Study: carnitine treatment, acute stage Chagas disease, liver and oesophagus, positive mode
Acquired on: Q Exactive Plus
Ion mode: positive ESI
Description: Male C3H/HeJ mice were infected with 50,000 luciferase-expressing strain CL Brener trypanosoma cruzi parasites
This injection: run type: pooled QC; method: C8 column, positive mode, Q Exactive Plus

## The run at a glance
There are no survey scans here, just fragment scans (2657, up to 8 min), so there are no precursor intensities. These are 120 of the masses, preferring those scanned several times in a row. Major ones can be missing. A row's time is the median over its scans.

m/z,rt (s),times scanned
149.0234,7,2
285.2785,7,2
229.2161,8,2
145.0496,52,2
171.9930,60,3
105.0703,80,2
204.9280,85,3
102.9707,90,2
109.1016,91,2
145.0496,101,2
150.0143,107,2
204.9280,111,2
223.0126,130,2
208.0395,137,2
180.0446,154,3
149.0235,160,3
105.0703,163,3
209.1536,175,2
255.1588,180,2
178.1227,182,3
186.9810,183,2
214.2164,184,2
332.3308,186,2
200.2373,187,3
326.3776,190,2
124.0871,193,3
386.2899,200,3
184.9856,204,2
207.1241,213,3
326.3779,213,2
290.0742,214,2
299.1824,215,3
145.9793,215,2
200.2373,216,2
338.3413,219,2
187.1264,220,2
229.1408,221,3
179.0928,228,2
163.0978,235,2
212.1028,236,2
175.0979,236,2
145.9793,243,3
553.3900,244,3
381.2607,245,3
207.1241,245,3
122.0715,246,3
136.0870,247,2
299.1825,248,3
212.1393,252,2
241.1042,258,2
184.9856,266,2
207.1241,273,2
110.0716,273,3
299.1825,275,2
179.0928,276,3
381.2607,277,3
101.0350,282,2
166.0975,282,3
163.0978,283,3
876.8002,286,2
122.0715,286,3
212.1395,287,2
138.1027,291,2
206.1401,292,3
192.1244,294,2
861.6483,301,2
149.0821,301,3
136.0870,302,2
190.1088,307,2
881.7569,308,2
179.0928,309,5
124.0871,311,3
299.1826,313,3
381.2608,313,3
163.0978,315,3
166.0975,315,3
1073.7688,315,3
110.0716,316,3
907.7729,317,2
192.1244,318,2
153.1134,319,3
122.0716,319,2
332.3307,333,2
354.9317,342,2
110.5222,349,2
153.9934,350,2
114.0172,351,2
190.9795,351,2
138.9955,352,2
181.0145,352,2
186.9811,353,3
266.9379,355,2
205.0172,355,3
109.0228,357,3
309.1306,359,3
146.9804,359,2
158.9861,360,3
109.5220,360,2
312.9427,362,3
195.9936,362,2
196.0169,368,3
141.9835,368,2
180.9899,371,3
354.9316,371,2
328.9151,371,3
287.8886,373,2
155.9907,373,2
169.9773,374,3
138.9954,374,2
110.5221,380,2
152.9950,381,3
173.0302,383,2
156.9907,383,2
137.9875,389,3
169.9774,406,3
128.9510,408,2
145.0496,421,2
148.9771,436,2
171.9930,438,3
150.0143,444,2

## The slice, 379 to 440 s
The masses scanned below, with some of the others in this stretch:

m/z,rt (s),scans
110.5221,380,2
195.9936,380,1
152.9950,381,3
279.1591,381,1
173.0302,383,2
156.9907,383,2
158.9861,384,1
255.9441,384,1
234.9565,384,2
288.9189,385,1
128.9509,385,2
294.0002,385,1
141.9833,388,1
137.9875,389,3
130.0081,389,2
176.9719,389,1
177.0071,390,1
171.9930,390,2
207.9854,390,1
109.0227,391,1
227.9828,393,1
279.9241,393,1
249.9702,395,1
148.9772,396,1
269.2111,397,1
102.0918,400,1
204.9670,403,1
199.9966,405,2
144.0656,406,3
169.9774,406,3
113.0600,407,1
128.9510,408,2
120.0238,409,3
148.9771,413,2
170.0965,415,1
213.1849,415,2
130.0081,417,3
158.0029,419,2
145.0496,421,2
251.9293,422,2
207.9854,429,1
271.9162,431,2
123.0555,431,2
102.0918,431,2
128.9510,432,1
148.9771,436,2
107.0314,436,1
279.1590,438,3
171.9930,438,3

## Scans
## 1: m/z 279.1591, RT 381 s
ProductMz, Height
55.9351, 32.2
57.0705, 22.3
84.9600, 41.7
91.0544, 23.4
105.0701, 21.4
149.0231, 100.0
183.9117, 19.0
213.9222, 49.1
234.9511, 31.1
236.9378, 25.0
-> The ion is C16H23O4+. Some main peaks are unassigned, so the spectrum may be mixed.

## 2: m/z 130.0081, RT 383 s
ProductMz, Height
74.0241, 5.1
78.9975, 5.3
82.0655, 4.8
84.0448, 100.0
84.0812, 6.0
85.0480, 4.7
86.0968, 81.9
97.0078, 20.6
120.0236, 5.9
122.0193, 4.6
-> Unknown.

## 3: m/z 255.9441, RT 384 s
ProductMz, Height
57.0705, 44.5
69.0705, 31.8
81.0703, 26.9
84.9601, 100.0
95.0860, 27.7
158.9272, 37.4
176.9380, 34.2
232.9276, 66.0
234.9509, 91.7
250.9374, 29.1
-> No confident match or formula.

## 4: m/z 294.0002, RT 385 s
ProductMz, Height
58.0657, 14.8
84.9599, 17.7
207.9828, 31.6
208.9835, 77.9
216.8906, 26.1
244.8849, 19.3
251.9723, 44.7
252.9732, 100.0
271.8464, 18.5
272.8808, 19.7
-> Small ions: 58.0657 C3H8N+.

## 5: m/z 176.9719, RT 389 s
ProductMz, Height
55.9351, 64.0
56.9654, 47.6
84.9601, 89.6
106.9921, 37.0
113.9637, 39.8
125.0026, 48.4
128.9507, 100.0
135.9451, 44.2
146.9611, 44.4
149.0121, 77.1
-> Likely inorganic or metal-containing ion. (p = 0.80)

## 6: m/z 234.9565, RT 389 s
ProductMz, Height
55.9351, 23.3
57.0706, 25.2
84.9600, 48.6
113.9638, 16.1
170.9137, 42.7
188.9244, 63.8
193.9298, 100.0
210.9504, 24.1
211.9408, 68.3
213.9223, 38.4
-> Reads as iron adduct ion (FeC5H8N2O3Cl+). (p = 0.77)

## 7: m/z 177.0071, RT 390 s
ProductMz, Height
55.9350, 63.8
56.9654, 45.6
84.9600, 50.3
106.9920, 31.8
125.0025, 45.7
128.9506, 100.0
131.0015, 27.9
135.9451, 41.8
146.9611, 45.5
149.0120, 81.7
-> Reads as iron adduct ion (FeC2H9N4O2+). (p = 0.91)

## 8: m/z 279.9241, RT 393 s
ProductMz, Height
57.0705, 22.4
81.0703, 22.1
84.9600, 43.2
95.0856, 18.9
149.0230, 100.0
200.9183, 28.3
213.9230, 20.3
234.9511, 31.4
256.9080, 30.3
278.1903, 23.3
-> Small ions: 57.0705 C4H9+.

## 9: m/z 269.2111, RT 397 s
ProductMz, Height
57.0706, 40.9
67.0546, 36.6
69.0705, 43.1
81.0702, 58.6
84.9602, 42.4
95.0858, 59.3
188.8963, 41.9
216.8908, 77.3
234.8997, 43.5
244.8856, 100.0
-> The ion is C16H29O3+. (p = 0.97).
Peak formulas, by exact mass: 57.0706 = C4H9+; 67.0546 = C5H7+; 69.0705 = C5H9+; 81.0702 = C6H9+; 95.0858 = C7H11+

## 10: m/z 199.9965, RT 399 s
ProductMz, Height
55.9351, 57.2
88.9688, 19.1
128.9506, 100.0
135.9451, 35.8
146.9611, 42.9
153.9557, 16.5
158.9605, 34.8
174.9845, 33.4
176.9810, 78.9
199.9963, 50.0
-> Likely inorganic or metal-containing ion. (p = 0.80)

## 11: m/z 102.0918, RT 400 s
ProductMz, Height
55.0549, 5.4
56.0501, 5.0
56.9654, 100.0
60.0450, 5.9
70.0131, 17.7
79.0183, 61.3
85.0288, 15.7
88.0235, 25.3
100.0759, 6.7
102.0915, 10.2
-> Ion formula probably C5H12NO+. Some main peaks are unassigned, so the spectrum may be mixed.

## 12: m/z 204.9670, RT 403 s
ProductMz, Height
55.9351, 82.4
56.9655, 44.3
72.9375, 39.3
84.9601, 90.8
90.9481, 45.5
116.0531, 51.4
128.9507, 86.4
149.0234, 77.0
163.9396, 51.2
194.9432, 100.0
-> Reads as iron adduct ion (FeC4H7NO5+). (p = 0.94)

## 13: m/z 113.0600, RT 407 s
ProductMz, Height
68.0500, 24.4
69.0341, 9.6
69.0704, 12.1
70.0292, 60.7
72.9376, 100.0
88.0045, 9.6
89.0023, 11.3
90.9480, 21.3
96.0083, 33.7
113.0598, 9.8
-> Ion formula probably C6H9O2+. The call may need more than this one scan. Some main peaks are unassigned, so the spectrum may be mixed.

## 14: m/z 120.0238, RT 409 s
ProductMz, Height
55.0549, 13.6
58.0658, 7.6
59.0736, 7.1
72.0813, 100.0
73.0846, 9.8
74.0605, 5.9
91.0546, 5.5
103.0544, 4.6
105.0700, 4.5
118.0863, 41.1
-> Small ions: 55.0549 C4H7+.

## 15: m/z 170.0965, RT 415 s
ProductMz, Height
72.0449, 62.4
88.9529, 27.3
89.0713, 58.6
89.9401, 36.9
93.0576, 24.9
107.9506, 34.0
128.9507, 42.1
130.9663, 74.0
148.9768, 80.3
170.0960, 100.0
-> Ion formula probably C12H12N+. Some main peaks are unassigned, so the spectrum may be mixed.

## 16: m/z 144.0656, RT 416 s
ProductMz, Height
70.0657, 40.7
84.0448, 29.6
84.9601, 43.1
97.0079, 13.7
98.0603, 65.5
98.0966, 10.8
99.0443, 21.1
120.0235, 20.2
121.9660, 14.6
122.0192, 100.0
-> The ion is C6H10NO3+. This scan alone may not settle the call. Some main peaks are unassigned, so the spectrum may be mixed.

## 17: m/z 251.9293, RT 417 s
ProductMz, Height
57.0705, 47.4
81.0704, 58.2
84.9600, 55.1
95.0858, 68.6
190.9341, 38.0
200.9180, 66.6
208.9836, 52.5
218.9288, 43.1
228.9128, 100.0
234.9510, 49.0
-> Likely inorganic or metal-containing ion. This scan alone may not settle the call. (p = 0.78)

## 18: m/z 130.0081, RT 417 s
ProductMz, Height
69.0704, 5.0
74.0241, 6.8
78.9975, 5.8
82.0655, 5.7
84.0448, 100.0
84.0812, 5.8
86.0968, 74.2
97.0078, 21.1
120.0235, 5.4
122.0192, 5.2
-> No annotation.

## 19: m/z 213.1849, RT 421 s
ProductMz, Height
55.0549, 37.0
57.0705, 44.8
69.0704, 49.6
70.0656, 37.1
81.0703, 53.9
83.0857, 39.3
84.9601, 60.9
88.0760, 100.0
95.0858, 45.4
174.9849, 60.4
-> Small ions: 95.0858 C7H11+, 83.0857 C6H11+, 81.0703 C6H9+, 69.0704 C5H9+, 57.0705 C4H9+, 55.0549 C4H7+.

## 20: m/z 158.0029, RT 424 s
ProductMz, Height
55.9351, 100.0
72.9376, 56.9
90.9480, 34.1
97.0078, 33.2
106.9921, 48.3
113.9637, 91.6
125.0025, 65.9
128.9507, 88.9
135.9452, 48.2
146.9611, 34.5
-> Likely inorganic or metal-containing ion. (p = 0.80)

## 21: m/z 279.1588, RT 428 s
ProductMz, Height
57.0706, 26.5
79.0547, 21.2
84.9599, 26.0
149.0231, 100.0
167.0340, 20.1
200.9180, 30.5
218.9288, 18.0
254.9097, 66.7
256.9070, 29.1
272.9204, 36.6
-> The ion is C16H23O4+.

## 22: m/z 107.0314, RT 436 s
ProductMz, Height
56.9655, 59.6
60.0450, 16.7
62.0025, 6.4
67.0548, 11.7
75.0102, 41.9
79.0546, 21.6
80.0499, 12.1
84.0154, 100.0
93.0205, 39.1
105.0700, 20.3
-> Unassigned.

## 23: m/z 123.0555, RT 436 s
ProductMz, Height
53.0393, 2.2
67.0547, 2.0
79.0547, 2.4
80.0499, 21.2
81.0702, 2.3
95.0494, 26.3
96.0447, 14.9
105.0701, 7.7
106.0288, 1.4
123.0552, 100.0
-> The ion is C6H7N2O+. (p = 1.00). Class: Pyridines and derivatives.
Peak formulas, by exact mass: 53.0393 = C4H5+ (C2H2N2O lost); 67.0547 = C5H7+ (CN2O lost); 80.0499 = C5H6N+ (HNCO lost); 96.0447 = C5H6NO+ (HCN lost); 106.0288 = C6H4NO+ (NH3 lost); 123.0552 = C6H7N2O+ precursor

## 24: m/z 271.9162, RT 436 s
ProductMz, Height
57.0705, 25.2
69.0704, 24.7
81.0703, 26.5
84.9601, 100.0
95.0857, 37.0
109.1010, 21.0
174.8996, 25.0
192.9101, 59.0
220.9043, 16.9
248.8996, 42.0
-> Likely inorganic or metal-containing ion. This scan alone may not settle the call. (p = 0.78)

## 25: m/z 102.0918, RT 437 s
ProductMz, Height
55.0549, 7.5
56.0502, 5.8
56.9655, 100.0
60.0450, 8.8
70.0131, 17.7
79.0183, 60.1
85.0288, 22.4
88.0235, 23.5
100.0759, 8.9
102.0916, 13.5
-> Ion formula probably C5H12NO+. Some main peaks are unassigned, so the spectrum may be mixed.

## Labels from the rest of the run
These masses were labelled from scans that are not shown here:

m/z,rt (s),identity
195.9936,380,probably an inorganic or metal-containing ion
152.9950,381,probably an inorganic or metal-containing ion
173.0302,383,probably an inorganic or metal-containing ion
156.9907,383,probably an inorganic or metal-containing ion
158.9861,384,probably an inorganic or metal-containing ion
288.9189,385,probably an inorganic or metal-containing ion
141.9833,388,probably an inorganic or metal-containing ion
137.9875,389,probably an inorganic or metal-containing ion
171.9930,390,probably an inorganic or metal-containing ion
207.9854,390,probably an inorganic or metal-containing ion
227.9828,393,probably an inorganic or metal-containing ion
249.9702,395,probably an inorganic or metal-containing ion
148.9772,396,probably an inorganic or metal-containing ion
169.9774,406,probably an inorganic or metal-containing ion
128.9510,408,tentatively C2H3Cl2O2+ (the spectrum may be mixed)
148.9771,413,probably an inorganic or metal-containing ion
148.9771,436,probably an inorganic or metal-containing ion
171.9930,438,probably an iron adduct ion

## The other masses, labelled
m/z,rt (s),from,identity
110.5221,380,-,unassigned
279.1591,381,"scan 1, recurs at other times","probably C16H23O4+ (the spectrum may be mixed) (perhaps background, or a peak's tail)"
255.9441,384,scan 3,unassigned
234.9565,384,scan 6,probably an iron adduct ion
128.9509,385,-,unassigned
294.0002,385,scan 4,unassigned
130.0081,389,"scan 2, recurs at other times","unassigned (perhaps background, or a peak's tail)"
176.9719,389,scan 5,probably an inorganic or metal-containing ion
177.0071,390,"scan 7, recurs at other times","probably an iron adduct ion (perhaps background, or a peak's tail)"
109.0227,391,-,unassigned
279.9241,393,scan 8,unassigned
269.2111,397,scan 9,C16H29O3+
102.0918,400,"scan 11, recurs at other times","tentatively C5H12NO+ (the spectrum may be mixed) (perhaps background, or a peak's tail)"
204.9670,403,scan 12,probably an iron adduct ion
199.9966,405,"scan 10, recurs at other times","probably an inorganic or metal-containing ion (perhaps background, or a peak's tail)"
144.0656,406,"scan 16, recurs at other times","probably C6H10NO3+ (the spectrum may be mixed) (perhaps background, or a peak's tail)"
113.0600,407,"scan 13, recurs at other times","tentatively C6H9O2+ (the spectrum may be mixed) (perhaps background, or a peak's tail)"
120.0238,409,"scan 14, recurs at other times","unassigned (perhaps background, or a peak's tail)"
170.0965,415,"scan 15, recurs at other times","tentatively C12H12N+ (the spectrum may be mixed) (perhaps background, or a peak's tail)"
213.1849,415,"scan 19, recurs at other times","unassigned (perhaps background, or a peak's tail)"
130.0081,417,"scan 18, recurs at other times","unassigned (perhaps background, or a peak's tail)"
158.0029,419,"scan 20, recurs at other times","probably an inorganic or metal-containing ion (perhaps background, or a peak's tail)"
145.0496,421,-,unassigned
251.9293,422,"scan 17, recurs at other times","probably an inorganic or metal-containing ion (perhaps background, or a peak's tail)"
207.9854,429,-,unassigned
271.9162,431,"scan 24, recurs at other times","probably an inorganic or metal-containing ion (perhaps background, or a peak's tail)"
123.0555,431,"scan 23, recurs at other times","C6H7N2O+ (perhaps background, or a peak's tail)"
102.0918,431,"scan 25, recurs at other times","tentatively C5H12NO+ (the spectrum may be mixed) (perhaps background, or a peak's tail)"
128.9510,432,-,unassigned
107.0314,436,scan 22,unassigned
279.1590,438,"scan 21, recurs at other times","probably C16H23O4+ (perhaps background, or a peak's tail)"